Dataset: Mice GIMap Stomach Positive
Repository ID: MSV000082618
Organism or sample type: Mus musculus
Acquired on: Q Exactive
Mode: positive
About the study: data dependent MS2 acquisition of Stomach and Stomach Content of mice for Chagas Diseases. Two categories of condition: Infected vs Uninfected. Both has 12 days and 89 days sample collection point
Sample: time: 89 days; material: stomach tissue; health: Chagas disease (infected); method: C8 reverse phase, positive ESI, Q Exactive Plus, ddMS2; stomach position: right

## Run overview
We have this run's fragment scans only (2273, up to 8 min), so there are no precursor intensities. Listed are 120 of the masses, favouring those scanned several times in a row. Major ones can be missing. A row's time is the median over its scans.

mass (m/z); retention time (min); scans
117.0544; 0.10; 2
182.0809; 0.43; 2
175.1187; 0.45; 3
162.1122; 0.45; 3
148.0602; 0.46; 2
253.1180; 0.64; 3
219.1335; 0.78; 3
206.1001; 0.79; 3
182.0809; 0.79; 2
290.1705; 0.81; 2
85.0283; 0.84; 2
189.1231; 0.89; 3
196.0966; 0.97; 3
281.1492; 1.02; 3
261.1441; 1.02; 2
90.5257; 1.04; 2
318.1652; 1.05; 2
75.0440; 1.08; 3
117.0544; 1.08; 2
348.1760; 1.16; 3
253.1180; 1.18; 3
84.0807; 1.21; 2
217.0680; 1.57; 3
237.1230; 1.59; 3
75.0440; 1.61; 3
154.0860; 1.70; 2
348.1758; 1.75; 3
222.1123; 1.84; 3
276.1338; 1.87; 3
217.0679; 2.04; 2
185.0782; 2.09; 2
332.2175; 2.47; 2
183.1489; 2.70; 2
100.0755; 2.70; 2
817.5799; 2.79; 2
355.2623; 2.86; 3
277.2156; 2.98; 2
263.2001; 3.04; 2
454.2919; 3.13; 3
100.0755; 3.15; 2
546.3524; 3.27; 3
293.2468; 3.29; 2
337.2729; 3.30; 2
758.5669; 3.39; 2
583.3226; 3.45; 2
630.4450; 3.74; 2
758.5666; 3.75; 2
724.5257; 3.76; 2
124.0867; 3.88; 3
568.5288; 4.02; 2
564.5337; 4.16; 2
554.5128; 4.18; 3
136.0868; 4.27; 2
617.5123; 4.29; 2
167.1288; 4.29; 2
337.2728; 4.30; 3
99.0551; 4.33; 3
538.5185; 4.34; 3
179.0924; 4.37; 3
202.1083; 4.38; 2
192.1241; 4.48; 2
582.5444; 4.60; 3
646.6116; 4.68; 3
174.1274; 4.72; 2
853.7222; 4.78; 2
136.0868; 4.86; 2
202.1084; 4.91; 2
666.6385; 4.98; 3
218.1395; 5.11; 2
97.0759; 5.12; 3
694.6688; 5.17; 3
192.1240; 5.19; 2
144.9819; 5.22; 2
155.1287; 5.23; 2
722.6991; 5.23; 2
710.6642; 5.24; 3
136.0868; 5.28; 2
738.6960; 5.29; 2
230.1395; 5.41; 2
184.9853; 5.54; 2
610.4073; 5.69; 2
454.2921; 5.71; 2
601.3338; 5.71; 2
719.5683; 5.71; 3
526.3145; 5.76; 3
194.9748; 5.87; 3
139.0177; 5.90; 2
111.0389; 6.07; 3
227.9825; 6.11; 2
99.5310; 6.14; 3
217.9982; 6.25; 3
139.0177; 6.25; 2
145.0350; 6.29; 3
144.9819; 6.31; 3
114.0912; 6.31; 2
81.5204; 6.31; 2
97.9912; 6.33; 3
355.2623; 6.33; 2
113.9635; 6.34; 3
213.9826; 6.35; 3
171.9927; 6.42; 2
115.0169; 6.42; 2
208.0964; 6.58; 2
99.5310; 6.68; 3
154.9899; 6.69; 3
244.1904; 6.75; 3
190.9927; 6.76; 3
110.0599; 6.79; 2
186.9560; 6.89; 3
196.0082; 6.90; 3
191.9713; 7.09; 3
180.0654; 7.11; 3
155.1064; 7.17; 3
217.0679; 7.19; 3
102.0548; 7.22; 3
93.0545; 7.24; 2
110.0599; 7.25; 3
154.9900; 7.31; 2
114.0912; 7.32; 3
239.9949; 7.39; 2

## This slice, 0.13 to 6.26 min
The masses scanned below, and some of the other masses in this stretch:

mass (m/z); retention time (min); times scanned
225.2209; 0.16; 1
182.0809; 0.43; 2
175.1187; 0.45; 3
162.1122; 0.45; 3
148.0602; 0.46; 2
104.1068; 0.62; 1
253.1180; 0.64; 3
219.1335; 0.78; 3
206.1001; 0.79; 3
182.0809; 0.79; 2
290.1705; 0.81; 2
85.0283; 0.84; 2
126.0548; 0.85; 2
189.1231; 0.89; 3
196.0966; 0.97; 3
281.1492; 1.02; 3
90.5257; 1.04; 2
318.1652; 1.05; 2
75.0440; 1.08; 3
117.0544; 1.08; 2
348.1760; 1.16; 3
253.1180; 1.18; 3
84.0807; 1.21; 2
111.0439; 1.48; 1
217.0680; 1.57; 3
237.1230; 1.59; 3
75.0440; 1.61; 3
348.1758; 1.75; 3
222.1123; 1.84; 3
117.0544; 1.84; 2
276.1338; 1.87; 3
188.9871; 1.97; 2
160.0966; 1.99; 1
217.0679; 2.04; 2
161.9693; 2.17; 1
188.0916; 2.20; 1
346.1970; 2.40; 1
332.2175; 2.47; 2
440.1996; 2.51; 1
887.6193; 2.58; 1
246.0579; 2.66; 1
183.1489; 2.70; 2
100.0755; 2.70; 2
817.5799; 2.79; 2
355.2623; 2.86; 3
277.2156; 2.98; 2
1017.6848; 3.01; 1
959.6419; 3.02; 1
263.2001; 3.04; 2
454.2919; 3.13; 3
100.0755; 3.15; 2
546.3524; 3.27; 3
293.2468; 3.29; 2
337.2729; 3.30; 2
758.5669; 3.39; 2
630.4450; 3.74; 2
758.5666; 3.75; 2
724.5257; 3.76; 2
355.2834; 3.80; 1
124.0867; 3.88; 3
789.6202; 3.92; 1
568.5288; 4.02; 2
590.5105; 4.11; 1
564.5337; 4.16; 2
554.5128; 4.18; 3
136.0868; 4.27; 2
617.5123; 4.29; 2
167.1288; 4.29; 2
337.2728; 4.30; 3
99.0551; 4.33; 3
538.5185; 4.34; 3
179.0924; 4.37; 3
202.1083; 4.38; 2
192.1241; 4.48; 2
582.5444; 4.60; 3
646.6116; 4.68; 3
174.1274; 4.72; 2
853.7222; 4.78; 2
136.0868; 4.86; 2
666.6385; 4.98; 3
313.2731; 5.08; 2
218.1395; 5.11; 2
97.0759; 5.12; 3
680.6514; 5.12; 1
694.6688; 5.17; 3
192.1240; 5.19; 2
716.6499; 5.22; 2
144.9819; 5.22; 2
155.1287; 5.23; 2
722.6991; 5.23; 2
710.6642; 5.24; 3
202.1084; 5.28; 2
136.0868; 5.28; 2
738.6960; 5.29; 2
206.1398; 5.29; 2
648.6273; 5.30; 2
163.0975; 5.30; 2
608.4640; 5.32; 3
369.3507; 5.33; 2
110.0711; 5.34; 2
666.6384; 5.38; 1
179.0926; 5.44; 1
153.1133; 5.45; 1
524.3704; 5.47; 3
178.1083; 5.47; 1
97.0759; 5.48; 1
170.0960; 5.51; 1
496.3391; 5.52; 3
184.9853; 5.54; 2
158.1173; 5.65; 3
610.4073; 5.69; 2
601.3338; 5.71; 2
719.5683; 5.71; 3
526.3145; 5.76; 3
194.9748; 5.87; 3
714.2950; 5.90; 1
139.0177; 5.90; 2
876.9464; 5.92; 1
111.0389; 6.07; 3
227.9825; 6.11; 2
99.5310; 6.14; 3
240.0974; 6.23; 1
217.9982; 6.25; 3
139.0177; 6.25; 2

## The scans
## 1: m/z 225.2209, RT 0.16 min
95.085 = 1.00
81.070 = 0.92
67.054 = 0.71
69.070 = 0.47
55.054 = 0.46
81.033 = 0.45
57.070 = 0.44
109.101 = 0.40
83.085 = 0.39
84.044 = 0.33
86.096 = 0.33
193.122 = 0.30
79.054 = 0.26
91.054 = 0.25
Small ions: 109.101 C8H13+, 95.085 C7H11+, 83.085 C6H11+, 81.070 C6H9+, 69.070 C5H9+, 67.054 C5H7+, 57.070 C4H9+, 55.054 C4H7+.

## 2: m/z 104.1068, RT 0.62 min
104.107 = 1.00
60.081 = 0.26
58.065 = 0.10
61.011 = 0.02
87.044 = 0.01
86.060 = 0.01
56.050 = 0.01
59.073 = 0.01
[M]+ of C5H14NO; best candidate, uncertain: Choline, C[N+](C)(C)CCO. (p = 0.69). Likely class: Organonitrogen compounds.
Fragment ions:
104.107 precursor
60.081 C3H10N+ (loss of C2H4O)
58.065 C3H8N+ (loss of C2H6O)
Candidates for C5H14NO [M]+, with the chance of each:
69% Choline, C[N+](C)(C)CCO
31% other

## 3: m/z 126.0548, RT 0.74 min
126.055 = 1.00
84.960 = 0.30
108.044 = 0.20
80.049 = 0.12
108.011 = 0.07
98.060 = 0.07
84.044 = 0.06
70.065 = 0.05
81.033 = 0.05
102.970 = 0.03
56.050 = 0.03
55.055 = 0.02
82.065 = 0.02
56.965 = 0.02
C6H8NO2+; most likely C6H7NO2 as [M+H]+. No structure assigned. (p = 0.92).
Fragment ions:
126.055 precursor
108.044 C6H6NO+ (loss of H2O)
98.060 C5H8NO+ (loss of CO)
84.044 C4H6NO+ (loss of C2H2O)
82.065 C5H8N+ (loss of CO2)
81.033 C5H5O+ (loss of CH3NO)
80.049 C5H6N+ (loss of CH2O2)
70.065 C4H8N+ (loss of C2O2)
56.050 C3H6N+ (loss of C3H2O2)
55.055 C4H7+ (loss of C2HNO2)
Candidates for C6H7NO2 [M+H]+, with the chance of each:
7% 4-aminobenzene-1,3-diol, Nc1ccc(O)cc1O
7% 4-Aminocatechol, Nc1ccc(O)c(O)c1
7% 3-aminobenzene-1,2-diol, Nc1cccc(O)c1O
5% 2-aminobenzene-1,3-diol, Nc1c(O)cccc1O
4% aminohydroquinone, Nc1cc(O)ccc1O
70% other

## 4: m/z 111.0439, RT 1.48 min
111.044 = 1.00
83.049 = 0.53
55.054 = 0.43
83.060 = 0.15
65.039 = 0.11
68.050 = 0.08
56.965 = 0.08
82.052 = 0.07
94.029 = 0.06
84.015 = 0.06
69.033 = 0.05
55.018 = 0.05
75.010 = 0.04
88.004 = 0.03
C6H7O2+; most likely C6H6O2 as [M+H]+. No structure assigned. (p = 0.81).
Fragment ions:
111.044 precursor
83.049 C5H7O+ (loss of CO)
69.033 C4H5O+ (loss of C2H2O)
65.039 C5H5+ (loss of CH2O2)
55.054 C4H7+ (loss of C2O2)
55.018 C3H3O+ (loss of C3H4O)
Candidates, with the chance of each:
20% Hydroquinone, Oc1ccc(O)cc1 as [M+H]+
4% 6-hydroxyhex-4-ynoic acid, O=C(O)CCC#CCO as [M+H-H2O]+
76% other

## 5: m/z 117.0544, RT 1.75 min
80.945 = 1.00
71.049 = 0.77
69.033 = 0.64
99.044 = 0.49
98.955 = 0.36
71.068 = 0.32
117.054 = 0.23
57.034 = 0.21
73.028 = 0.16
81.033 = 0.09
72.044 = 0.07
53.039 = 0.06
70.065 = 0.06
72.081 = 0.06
Composition C5H9O3+; not identified further. (p = 1.00).
Fragment ions:
117.054 precursor
99.044 C5H7O2+ (loss of H2O)
81.033 C5H5O+ (loss of 2 H2O)
73.028 C3H5O2+ (loss of C2H4O)
71.049 C4H7O+ (loss of CH2O2)
69.033 C4H5O+ (loss of CH4O2)
57.034 C3H5O+ (loss of C2H4O2)
53.039 C4H5+ (loss of CH2O2 + H2O)

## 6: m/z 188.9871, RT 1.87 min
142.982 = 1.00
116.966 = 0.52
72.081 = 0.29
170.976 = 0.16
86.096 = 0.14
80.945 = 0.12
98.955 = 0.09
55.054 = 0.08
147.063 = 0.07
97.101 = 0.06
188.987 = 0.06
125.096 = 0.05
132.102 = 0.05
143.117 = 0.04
Mass differences fit H2O to 170.976, CH2O2 to 142.982.

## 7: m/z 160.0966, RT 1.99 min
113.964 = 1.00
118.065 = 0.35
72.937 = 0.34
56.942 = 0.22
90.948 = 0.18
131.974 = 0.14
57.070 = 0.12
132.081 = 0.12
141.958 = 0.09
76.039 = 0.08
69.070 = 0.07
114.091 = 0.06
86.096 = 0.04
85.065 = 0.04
Tentative composition C7H14NO3+. Much of the strong signal is not assigned to this ion.

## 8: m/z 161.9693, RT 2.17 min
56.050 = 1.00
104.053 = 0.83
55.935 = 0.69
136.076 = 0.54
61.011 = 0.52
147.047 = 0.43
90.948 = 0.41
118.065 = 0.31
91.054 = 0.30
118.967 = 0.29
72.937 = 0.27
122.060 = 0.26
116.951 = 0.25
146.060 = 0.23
Unassigned.

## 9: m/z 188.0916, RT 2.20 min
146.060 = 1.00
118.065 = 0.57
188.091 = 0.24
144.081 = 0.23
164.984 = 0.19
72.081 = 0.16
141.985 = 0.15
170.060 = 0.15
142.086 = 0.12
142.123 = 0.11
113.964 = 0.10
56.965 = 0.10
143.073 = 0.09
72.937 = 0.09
Tentative composition C8H14NO4+. Much of the strong signal is not assigned to this ion.

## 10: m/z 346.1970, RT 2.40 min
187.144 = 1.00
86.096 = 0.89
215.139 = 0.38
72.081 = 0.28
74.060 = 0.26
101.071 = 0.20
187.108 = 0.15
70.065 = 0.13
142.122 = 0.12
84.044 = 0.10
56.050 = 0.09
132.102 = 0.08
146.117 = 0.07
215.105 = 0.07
Tentative composition C15H28N3O6+. (p = 0.66).
Fragment ions:
215.139 C10H19N2O3+
187.144 C9H19N2O2+
187.108 C8H15N2O3+
146.117 C7H16NO2+
142.122 C8H16NO+
132.102 C6H14NO2+
101.071 C4H9N2O+
86.096 C5H12N+
84.044 C4H6NO+
74.060 C3H8NO+
72.081 C4H10N+
70.065 C4H8N+
56.050 C3H6N+
Candidates for C15H27N3O6 [M+H]+, with the chance of each:
12% CCC(C)C(NC(=O)C(NC(=O)C(C)NC(C)=O)C(C)O)C(=O)O (in silico)
88% other

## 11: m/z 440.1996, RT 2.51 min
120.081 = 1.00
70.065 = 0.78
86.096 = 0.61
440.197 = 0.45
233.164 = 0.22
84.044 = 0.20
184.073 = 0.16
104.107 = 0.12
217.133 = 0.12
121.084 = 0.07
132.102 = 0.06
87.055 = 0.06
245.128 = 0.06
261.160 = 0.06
Small ions: 132.102 C6H14NO2+, 120.081 C8H10N+, 104.107 C5H14NO+, 87.055 C3H7N2O+, 86.096 C5H12N+, 84.044 C4H6NO+, 70.065 C4H8N+.

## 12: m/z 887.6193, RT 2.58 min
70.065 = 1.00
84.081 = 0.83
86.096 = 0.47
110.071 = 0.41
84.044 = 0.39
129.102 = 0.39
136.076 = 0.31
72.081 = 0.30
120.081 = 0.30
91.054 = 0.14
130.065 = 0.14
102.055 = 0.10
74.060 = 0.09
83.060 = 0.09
Small ions: 136.076 C8H10NO+, 130.065 C9H8N+, 129.102 C6H13N2O+, 120.081 C8H10N+, 110.071 C5H8N3+, 102.055 C4H8NO2+, 91.054 C7H7+, 86.096 C5H12N+, 84.081 C5H10N+, 84.044 C4H6NO+, 83.060 C4H7N2+, 74.060 C3H8NO+, 72.081 C4H10N+, 70.065 C4H8N+.

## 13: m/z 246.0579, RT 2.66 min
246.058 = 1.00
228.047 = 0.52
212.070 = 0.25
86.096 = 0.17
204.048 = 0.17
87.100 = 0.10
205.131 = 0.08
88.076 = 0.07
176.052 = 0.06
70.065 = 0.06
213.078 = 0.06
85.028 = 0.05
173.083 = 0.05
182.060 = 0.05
C13H12NO2S+; most likely C13H11NO2S as [M+H]+. No structure assigned. (p = 0.83).
Fragment ions:
246.058 precursor
228.047 C13H10NOS+ (loss of H2O)
213.078 C13H11NO2+•
212.070 C13H10NO2+ (loss of H2S)
204.048 C11H10NOS+ (loss of C2H2O)
182.060 C12H8NO+ (loss of CH4OS)
176.052 C10H10NS+ (loss of C3H2O2)
173.083 C11H11NO+•
85.028 C4H5O2+

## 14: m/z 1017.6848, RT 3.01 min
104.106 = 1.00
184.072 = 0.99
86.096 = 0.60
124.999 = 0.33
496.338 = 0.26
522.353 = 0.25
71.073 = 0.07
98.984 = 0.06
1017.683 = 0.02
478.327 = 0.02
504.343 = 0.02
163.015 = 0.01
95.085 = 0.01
Small ions: 104.106 C5H14NO+, 86.096 C5H12N+.

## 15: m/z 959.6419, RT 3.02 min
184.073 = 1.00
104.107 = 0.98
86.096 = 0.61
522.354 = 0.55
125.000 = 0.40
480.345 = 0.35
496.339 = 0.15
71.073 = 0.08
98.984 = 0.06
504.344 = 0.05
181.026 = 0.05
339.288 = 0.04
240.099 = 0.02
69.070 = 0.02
Small ions: 104.107 C5H14NO+, 86.096 C5H12N+.

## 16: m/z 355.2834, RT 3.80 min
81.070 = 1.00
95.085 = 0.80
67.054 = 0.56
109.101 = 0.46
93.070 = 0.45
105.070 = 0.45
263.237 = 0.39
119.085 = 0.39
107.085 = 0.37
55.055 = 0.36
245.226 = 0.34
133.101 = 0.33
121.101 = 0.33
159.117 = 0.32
C21H39O4+; most likely C21H38O4 as [M+H]+. No structure assigned. (p = 0.92).
Fragment ions:
263.237 C18H31O+ (loss of C3H8O3)
245.226 C18H29+
159.117 C12H15+
133.101 C10H13+
121.101 C9H13+
119.085 C9H11+
109.101 C8H13+
107.085 C8H11+
105.070 C8H9+
95.085 C7H11+
93.070 C7H9+
81.070 C6H9+
67.054 C5H7+
55.055 C4H7+

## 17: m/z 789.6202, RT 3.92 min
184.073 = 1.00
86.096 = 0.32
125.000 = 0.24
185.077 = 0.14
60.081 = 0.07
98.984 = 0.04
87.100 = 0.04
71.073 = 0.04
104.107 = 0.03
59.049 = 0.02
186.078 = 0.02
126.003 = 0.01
Small ions: 86.096 C5H12N+, 60.081 C3H10N+.

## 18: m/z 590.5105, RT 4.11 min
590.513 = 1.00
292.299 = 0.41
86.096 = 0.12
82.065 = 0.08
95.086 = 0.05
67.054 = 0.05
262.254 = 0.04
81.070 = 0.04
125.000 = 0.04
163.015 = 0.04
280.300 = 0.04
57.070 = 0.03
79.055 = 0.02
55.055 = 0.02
Likely the lipid Cer 35:1;O3 (C35H69NO4, [M+Na]+). This ion alone may not settle the call. (p = 0.81).
Fragment ions:
590.513 precursor
292.299 C20H38N+
280.300 C19H38N+
95.086 C7H11+
86.096 C5H12N+
82.065 C5H8N+
81.070 C6H9+
79.055 C6H7+
67.054 C5H7+
57.070 C4H9+
55.055 C4H7+

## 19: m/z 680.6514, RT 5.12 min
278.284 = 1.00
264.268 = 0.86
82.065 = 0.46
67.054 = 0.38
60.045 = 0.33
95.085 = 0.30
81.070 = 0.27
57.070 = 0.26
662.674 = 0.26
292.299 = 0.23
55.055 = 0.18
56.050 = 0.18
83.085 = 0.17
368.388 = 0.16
C43H86NO4+; most likely C43H85NO4 as [M+H]+. No structure assigned. (p = 0.96). Likely class: Sphingolipids.
Fragment ions:
368.388 C24H50NO+
292.299 C20H38N+
278.284 C19H36N+
264.268 C18H34N+
95.085 C7H11+
83.085 C6H11+
82.065 C5H8N+
81.070 C6H9+
67.054 C5H7+
60.045 C2H6NO+
57.070 C4H9+
56.050 C3H6N+
55.055 C4H7+

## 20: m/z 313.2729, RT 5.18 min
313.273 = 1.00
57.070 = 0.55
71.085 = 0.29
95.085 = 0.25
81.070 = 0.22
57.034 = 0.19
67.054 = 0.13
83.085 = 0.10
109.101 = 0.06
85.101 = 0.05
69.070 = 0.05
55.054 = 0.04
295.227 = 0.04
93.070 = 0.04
Likely the lipid MG 16:0 (C19H38O4, [M+H-H2O]+). (p = 0.82).
Fragment ions:
313.273 precursor
109.101 C8H13+
95.085 C7H11+
93.070 C7H9+
85.101 C6H13+
83.085 C6H11+
81.070 C6H9+
71.085 C5H11+
69.070 C5H9+
67.054 C5H7+
57.070 C4H9+
57.034 C3H5O+
55.054 C4H7+

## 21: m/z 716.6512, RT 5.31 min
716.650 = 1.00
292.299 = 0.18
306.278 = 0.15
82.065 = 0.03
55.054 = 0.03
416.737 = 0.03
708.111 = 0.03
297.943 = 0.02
Likely the lipid Cer 44:1;O3 (C44H87NO4, [M+Na]+). This ion alone may not settle the call. (p = 0.89).
Fragment ions:
716.650 precursor
306.278 C20H36NO+
292.299 C20H38N+
82.065 C5H8N+
55.054 C4H7+

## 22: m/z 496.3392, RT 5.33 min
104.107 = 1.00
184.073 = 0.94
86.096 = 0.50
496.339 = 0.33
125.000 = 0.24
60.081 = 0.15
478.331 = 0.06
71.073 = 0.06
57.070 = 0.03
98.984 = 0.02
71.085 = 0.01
[M+H]+ of LPC 16:0, C24H50NO7P (rule-based lipid annotation). The spectrum gives chain length, not branching or attachment site.
Fragment ions:
496.339 precursor
184.073 C5H15NO4P+
125.000 C2H6O4P+
104.107 C5H14NO+
86.096 C5H12N+
60.081 C3H10N+

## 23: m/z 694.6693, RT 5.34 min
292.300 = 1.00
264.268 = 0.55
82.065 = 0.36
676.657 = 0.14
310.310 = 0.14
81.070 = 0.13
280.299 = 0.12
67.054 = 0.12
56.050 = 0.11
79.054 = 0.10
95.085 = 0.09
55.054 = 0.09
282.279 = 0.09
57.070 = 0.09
Elutes with scan 21, and together they fit one molecule, C44H87NO4, as [M+Na]+ there and [M+H]+ here. That would make the ion C44H88NO4+.
Fragment ions:
676.657 C44H86NO3+ (loss of H2O)
310.310 C20H40NO+
292.300 C20H38N+
282.279 C18H36NO+
280.299 C19H38N+
264.268 C18H34N+
95.085 C7H11+
82.065 C5H8N+
81.070 C6H9+
79.054 C6H7+
67.054 C5H7+
57.070 C4H9+
56.050 C3H6N+
55.054 C4H7+

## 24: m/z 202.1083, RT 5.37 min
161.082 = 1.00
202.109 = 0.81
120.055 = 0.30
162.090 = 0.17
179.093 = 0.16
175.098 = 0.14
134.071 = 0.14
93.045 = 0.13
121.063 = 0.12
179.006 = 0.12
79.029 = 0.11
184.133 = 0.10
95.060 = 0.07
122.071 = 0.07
Composition C10H12N5+; not identified further. (p = 0.99).
Fragment ions:
202.109 precursor
175.098 C9H11N4+ (loss of HCN)
162.090 C8H10N4+•
161.082 C8H9N4+ (loss of C2H3N)
134.071 C7H8N3+ (loss of C3H4N2)
122.071 C6H8N3+ (loss of C4H4N2)
121.063 C6H7N3+•
120.055 C6H6N3+ (loss of C4H6N2)
95.060 C5H7N2+
93.045 C5H5N2+
79.029 C4H3N2+

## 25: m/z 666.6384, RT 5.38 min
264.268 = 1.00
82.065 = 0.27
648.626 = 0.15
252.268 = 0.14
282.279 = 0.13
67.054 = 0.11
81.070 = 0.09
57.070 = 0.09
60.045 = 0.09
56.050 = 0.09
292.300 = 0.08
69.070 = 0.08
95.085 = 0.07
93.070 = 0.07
C42H84NO4+; most likely C42H83NO4 as [M+H]+. No structure assigned. (p = 0.99).
Fragment ions:
648.626 C42H82NO3+ (loss of H2O)
292.300 C20H38N+
282.279 C18H36NO+
264.268 C18H34N+
252.268 C17H34N+
95.085 C7H11+
93.070 C7H9+
82.065 C5H8N+
81.070 C6H9+
69.070 C5H9+
67.054 C5H7+
60.045 C2H6NO+
57.070 C4H9+
56.050 C3H6N+

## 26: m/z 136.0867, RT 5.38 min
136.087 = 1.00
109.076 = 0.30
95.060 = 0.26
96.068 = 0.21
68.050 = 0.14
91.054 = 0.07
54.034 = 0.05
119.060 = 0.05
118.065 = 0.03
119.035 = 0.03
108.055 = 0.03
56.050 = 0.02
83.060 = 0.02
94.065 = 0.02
Composition C7H10N3+; not identified further. (p = 1.00).
Fragment ions:
136.087 precursor
119.060 C7H7N2+ (loss of NH3)
109.076 C6H9N2+ (loss of HCN)
108.055 C5H6N3+ (loss of C2H4)
95.060 C5H7N2+ (loss of C2H3N)
94.065 C6H8N+ (loss of CH2N2)
83.060 C4H7N2+ (loss of C3H3N)
68.050 C4H6N+ (loss of C3H4N2)
56.050 C3H6N+ (loss of C4H4N2)
54.034 C3H4N+ (loss of C4H6N2)

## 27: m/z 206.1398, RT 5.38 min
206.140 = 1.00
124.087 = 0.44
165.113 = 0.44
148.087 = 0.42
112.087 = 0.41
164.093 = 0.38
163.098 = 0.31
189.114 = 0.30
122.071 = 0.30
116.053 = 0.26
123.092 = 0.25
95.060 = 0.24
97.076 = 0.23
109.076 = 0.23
Tentative composition C10H16N5+. (p = 0.54).
Fragment ions:
206.140 precursor
189.114 C10H13N4+ (loss of NH3)
165.113 C8H13N4+ (loss of C2H3N)
164.093 C7H10N5+ (loss of C3H6)
163.098 C8H11N4+ (loss of C2H5N)
148.087 C8H10N3+ (loss of C2H6N2)
124.087 C6H10N3+ (loss of C4H6N2)
123.092 C7H11N2+ (loss of C3H5N3)
122.071 C6H8N3+ (loss of C4H8N2)
112.087 C5H10N3+ (loss of C5H6N2)
109.076 C6H9N2+ (loss of C4H7N3)
97.076 C5H9N2+
95.060 C5H7N2+

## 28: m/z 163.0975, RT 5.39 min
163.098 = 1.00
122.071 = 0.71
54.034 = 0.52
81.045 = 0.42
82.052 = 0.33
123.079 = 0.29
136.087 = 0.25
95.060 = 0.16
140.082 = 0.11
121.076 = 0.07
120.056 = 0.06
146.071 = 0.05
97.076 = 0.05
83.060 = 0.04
Composition C8H11N4+; not identified further. (p = 1.00).
Fragment ions:
163.098 precursor
146.071 C8H8N3+ (loss of NH3)
136.087 C7H10N3+ (loss of HCN)
123.079 C6H9N3+•
122.071 C6H8N3+ (loss of C2H3N)
121.076 C7H9N2+ (loss of CH2N2)
120.056 C6H6N3+ (loss of C2H5N)
97.076 C5H9N2+ (loss of C3H2N2)
95.060 C5H7N2+ (loss of C3H4N2)
83.060 C4H7N2+ (loss of C4H4N2)
81.045 C4H5N2+ (loss of C4H6N2)
54.034 C3H4N+

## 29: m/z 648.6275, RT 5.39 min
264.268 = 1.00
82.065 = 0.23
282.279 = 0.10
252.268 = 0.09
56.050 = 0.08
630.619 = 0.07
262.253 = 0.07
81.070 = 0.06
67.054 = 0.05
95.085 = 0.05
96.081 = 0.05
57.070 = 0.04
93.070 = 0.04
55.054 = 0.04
Elutes with scan 25, and together they fit one molecule, C42H83NO4, as [M+H]+ there and [M+H-H2O]+ here. From this scan alone: [M+H]+ of Cer 18:1;O2/24:1, C42H81NO3 (rule-based lipid annotation).
Fragment ions:
630.619 C42H80NO2+ (loss of H2O)
282.279 C18H36NO+
264.268 C18H34N+
262.253 C18H32N+
252.268 C17H34N+
96.081 C6H10N+
95.085 C7H11+
93.070 C7H9+
82.065 C5H8N+
81.070 C6H9+
67.054 C5H7+
57.070 C4H9+
56.050 C3H6N+

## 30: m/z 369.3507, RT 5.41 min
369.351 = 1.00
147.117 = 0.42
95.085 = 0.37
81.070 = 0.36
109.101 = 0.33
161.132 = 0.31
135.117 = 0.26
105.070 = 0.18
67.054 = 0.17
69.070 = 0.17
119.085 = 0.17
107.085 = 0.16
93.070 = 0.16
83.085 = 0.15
Composition C27H45+; not identified further. (p = 1.00). Likely class: Steroids and steroid derivatives.
Fragment ions:
369.351 precursor
161.132 C12H17+
147.117 C11H15+
135.117 C10H15+
119.085 C9H11+
109.101 C8H13+
107.085 C8H11+
105.070 C8H9+
95.085 C7H11+
93.070 C7H9+
83.085 C6H11+
81.070 C6H9+
69.070 C5H9+
67.054 C5H7+

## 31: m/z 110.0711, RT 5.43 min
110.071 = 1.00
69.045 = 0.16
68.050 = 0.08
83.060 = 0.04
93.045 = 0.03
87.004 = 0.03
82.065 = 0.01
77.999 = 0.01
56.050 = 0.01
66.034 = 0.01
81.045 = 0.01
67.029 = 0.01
Composition C5H8N3+; not identified further. (p = 1.00).
Fragment ions:
110.071 precursor
93.045 C5H5N2+ (loss of NH3)
83.060 C4H7N2+ (loss of HCN)
69.045 C3H5N2+ (loss of C2H3N)
68.050 C4H6N+ (loss of CH2N2)
56.050 C3H6N+ (loss of C2H2N2)

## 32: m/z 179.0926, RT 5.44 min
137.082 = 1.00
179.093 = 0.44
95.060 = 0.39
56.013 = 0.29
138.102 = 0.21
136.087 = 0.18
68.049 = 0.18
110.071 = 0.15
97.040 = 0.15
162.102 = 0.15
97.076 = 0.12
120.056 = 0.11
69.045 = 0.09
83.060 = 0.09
Composition C8H11N4O+; not identified further. (p = 0.98).
Fragment ions:
179.093 precursor
137.082 C6H9N4+ (loss of C2H2O)
136.087 C7H10N3+ (loss of HNCO)
120.056 C6H6N3+ (loss of C2H5NO)
110.071 C5H8N3+ (loss of C3H3NO)
97.076 C5H9N2+ (loss of C3H2N2O)
97.040 C4H5N2O+ (loss of C4H6N2)
95.060 C5H7N2+ (loss of C3H4N2O)
83.060 C4H7N2+ (loss of C4H4N2O)
69.045 C3H5N2+
68.049 C4H6N+
56.013 C2H2NO+

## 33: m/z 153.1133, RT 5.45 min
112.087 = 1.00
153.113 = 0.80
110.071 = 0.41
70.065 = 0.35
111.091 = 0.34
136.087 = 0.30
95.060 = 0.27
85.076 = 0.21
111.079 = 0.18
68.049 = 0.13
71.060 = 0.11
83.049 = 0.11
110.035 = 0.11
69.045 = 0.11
Composition C7H13N4+; not identified further. (p = 1.00).
Fragment ions:
153.113 precursor
136.087 C7H10N3+ (loss of NH3)
112.087 C5H10N3+ (loss of C2H3N)
111.091 C6H11N2+ (loss of CH2N2)
110.071 C5H8N3+ (loss of C2H5N)
95.060 C5H7N2+ (loss of C2H6N2)
85.076 C4H9N2+ (loss of C3H4N2)
71.060 C3H7N2+ (loss of C4H6N2)
70.065 C4H8N+ (loss of C3H5N3)
69.045 C3H5N2+ (loss of C4H8N2)
68.049 C4H6N+ (loss of C3H7N3)

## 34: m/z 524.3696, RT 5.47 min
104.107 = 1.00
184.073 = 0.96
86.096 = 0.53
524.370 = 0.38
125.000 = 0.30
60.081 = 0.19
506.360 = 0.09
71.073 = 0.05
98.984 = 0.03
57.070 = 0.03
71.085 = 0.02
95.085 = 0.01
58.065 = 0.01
Level 3: LPC 18:0 | C26H54NO7P | [M+H]+. Branching and the place of the chain on the backbone are not determined.
Fragment ions:
524.370 precursor
506.360 C26H53NO6P+ (loss of H2O)
184.073 C5H15NO4P+
125.000 C2H6O4P+
104.107 C5H14NO+
86.096 C5H12N+
60.081 C3H10N+

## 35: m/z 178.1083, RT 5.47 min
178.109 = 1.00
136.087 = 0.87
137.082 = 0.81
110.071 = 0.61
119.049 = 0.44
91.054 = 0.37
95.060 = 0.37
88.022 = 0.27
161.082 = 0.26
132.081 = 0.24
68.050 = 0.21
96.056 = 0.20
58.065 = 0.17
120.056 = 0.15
Composition C8H12N5+; not identified further. (p = 1.00).
Fragment ions:
178.109 precursor
161.082 C8H9N4+ (loss of NH3)
137.082 C6H9N4+ (loss of C2H3N)
136.087 C7H10N3+ (loss of CH2N2)
120.056 C6H6N3+ (loss of C2H6N2)
110.071 C5H8N3+ (loss of C3H4N2)
96.056 C4H6N3+ (loss of C4H6N2)
95.060 C5H7N2+ (loss of C3H5N3)
68.050 C4H6N+
58.065 C3H8N+

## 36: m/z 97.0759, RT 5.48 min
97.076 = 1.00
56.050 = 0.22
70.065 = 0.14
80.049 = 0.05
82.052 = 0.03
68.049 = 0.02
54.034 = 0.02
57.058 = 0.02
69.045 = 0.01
Composition C5H9N2+; not identified further. (p = 1.00).
Fragment ions:
97.076 precursor
80.049 C5H6N+ (loss of NH3)
70.065 C4H8N+ (loss of HCN)
69.045 C3H5N2+ (loss of C2H4)
68.049 C4H6N+ (loss of CH3N)
56.050 C3H6N+ (loss of C2H3N)
54.034 C3H4N+ (loss of C2H5N)

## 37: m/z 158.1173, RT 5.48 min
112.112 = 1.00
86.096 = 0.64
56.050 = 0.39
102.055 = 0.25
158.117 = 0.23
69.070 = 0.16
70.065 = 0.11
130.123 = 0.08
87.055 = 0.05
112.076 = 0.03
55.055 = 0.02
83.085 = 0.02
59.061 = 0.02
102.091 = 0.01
C8H16NO2+; most likely C8H15NO2 as [M+H]+. No structure assigned. (p = 0.88). Likely class: Carboxylic acids and derivatives.
Fragment ions:
158.117 precursor
130.123 C7H16NO+ (loss of CO)
112.112 C7H14N+ (loss of CH2O2)
102.055 C4H8NO2+ (loss of C4H8)
86.096 C5H12N+ (loss of C3H4O2)
70.065 C4H8N+ (loss of C4H8O2)
69.070 C5H9+ (loss of C3H7NO2)
56.050 C3H6N+
Candidates for C8H15NO2 [M+H]+, with the chance of each:
13% 2-(ethenylamino)-4-methylpentanoic acid, C=CNC(CC(C)C)C(=O)O
4% 2-methyl-4-(2-methylpropyl)-1,3-oxazolidin-5-one, CC(C)CC1NC(C)OC1=O
83% other

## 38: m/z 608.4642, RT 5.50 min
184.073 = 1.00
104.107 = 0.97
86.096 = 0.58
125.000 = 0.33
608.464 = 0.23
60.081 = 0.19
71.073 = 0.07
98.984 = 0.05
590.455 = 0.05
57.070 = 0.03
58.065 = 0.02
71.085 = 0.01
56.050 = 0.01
LPC 24:0, C32H66NO7P, [M+H]+; lysophosphatidylcholine by its class-specific fragments.
Fragment ions:
608.464 precursor
590.455 C32H65NO6P+ (loss of H2O)
184.073 C5H15NO4P+
125.000 C2H6O4P+
104.107 C5H14NO+
98.984 H4O4P+
86.096 C5H12N+
60.081 C3H10N+

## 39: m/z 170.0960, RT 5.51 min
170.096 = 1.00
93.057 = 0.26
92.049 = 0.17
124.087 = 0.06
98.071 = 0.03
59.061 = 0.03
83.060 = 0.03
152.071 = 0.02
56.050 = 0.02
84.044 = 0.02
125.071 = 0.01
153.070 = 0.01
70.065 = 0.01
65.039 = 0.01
Composition C12H12N+; not identified further. (p = 1.00). Likely class: Benzene and substituted derivatives.
Fragment ions:
170.096 precursor
153.070 C12H9+ (loss of NH3)
93.057 C6H7N+•
92.049 C6H6N+ (loss of C6H6)
70.065 C4H8N+
65.039 C5H5+
56.050 C3H6N+

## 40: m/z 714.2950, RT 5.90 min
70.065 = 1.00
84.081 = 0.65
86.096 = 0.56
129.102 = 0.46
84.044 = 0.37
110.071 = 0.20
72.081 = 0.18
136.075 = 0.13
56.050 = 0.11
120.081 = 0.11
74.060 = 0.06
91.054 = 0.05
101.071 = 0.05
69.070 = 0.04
Small ions: 136.075 C8H10NO+, 129.102 C6H13N2O+, 120.081 C8H10N+, 110.071 C5H8N3+, 86.096 C5H12N+, 84.081 C5H10N+, 84.044 C4H6NO+, 74.060 C3H8NO+, 72.081 C4H10N+, 70.065 C4H8N+, 56.050 C3H6N+.

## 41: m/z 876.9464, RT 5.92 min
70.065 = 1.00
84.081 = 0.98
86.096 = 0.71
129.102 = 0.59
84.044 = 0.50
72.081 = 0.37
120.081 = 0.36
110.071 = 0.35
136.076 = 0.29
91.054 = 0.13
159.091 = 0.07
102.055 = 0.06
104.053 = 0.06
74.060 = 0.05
Small ions: 159.091 C10H11N2+, 136.076 C8H10NO+, 129.102 C6H13N2O+, 120.081 C8H10N+, 110.071 C5H8N3+, 102.055 C4H8NO2+, 91.054 C7H7+, 86.096 C5H12N+, 84.081 C5H10N+, 84.044 C4H6NO+, 74.060 C3H8NO+, 72.081 C4H10N+, 70.065 C4H8N+.

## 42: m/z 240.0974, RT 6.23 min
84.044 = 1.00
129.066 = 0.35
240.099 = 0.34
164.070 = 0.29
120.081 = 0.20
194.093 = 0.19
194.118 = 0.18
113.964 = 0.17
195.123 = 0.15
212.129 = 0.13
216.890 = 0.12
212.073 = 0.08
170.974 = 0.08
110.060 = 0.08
Tentative composition C10H14N3O4+. (p = 0.54).
Fragment ions:
240.099 precursor
194.093 C9H12N3O2+ (loss of CH2O2)
164.070 C9H10NO2+ (loss of CH4N2O2)
129.066 C5H9N2O2+
120.081 C8H10N+
110.060 C6H8NO+
84.044 C4H6NO+
Candidates for C10H13N3O4 [M+H]+, with the chance of each:
26% N-(2,6-dioxopiperidin-3-yl)-5-oxopyrrolidine-2-carboxamide, O=C1CCC(NC(=O)C2CCC(=O)N2)C(=O)N1
74% other

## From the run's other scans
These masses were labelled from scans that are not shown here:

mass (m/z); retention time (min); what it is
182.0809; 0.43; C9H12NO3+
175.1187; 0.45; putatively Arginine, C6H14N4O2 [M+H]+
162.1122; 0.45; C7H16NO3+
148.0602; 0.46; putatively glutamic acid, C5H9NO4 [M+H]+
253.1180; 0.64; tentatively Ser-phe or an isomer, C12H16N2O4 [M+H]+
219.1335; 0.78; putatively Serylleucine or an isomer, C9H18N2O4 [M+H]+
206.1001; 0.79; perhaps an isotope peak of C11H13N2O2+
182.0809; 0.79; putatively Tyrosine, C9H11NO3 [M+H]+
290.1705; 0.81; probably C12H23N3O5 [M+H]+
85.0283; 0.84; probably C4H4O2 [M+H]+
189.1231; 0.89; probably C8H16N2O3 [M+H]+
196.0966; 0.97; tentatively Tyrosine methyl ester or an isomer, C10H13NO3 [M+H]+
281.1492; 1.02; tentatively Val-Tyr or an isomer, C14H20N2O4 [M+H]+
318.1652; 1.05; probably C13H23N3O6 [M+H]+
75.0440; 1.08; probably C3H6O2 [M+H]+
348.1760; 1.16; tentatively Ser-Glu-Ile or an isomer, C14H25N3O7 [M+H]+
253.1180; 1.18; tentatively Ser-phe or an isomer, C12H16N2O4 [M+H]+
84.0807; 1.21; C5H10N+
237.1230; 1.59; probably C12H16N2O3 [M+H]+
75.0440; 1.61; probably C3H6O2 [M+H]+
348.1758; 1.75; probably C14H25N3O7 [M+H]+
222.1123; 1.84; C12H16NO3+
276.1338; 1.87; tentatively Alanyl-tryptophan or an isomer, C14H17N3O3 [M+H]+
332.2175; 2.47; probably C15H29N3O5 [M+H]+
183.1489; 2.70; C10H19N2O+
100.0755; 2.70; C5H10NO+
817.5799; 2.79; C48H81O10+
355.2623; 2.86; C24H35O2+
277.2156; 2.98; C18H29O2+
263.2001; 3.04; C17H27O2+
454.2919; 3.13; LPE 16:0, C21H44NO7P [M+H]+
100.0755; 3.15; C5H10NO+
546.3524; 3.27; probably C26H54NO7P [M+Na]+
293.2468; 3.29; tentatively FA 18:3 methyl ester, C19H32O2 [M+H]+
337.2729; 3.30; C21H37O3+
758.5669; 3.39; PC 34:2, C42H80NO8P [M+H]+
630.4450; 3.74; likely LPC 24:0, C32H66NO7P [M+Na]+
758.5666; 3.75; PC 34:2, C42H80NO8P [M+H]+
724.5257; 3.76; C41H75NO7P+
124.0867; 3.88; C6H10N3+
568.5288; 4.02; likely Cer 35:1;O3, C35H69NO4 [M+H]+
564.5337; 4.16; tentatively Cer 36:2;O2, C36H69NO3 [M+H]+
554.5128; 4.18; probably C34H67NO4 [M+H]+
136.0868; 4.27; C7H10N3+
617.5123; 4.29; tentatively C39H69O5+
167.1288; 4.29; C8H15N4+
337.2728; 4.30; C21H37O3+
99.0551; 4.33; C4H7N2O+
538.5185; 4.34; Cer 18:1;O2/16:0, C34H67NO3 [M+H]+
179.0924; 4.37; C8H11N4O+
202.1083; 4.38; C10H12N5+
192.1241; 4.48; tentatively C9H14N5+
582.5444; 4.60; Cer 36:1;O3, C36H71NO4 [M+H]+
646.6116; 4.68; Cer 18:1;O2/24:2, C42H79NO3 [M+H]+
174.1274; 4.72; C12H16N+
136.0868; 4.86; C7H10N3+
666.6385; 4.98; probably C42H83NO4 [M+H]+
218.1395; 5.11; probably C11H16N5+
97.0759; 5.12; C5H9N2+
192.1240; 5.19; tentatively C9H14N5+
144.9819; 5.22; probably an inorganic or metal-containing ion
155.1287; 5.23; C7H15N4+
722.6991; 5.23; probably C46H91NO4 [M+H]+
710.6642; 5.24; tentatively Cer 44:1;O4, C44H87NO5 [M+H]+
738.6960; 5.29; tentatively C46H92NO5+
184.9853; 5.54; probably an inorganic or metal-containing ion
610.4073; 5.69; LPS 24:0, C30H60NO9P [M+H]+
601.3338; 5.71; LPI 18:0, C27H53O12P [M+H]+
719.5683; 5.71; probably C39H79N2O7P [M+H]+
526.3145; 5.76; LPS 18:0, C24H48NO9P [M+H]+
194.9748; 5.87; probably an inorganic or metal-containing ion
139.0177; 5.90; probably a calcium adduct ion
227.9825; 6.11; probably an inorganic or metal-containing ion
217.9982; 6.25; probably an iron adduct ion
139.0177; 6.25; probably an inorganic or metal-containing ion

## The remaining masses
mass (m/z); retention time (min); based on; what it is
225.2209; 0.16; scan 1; not assigned
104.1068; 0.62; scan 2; tentatively Choline, C5H14NO [M]+
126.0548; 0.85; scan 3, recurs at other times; probably C6H7NO2 [M+H]+ (perhaps background, or a peak's tail)
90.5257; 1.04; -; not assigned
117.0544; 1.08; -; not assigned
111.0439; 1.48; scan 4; probably C6H6O2 [M+H]+
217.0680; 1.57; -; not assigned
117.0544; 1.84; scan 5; C5H9O3+
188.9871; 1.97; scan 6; not assigned
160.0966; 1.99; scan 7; tentatively C7H14NO3+ (the spectrum may be mixed)
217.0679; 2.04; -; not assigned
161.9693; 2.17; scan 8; not assigned
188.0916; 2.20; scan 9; tentatively C8H14NO4+ (the spectrum may be mixed)
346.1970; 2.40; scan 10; tentatively C15H28N3O6+
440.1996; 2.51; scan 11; not assigned
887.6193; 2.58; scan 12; not assigned
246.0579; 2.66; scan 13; probably C13H11NO2S [M+H]+
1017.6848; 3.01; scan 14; not assigned
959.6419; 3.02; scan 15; not assigned
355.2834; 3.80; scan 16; probably C21H38O4 [M+H]+
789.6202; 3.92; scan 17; not assigned
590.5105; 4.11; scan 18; likely Cer 35:1;O3, C35H69NO4 [M+Na]+
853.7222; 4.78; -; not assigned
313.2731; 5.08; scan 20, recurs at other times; likely MG 16:0, C19H38O4 [M+H-H2O]+ (perhaps background, or a peak's tail)
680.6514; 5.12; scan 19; probably C43H85NO4 [M+H]+
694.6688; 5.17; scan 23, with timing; probably [M+H]+ of the molecule that gives 716.6499 (likely Cer 44:1;O3)
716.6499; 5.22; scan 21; likely Cer 44:1;O3, C44H87NO4 [M+Na]+
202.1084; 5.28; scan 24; C10H12N5+
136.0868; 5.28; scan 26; C7H10N3+
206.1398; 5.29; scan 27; tentatively C10H16N5+
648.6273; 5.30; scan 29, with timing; Cer 18:1;O2/24:1, C42H81NO3 [M+H]+, though it may just be [M+H-H2O]+ of the molecule that gives 666.6384 (C42H83NO4)
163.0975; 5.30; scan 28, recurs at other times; C8H11N4+ (perhaps background, or a peak's tail)
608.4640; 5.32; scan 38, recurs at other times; LPC 24:0, C32H66NO7P [M+H]+ (perhaps background, or a peak's tail)
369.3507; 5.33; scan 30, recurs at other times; C27H45+ (perhaps background, or a peak's tail)
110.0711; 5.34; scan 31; C5H8N3+
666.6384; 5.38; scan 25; probably C42H83NO4 [M+H]+
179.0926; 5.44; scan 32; C8H11N4O+
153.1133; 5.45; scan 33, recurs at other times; C7H13N4+ (perhaps background, or a peak's tail)
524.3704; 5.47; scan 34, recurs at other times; LPC 18:0, C26H54NO7P [M+H]+ (perhaps background, or a peak's tail)
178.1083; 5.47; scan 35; C8H12N5+
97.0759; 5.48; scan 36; C5H9N2+
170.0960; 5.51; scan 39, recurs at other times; C12H12N+ (perhaps background, or a peak's tail)
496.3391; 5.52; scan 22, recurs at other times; LPC 16:0, C24H50NO7P [M+H]+ (perhaps background, or a peak's tail)
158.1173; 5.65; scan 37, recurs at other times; probably C8H15NO2 [M+H]+ (perhaps background, or a peak's tail)
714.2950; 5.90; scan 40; not assigned
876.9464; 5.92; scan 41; not assigned
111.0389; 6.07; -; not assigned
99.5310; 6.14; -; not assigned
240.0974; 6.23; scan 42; tentatively C10H14N3O4+

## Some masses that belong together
- At 5.22 min, 2 masses probably come from one molecule, likely Cer 44:1;O3 (C44H87NO4): 716.6499 [M+Na]+ and 694.6688 [M+H]+.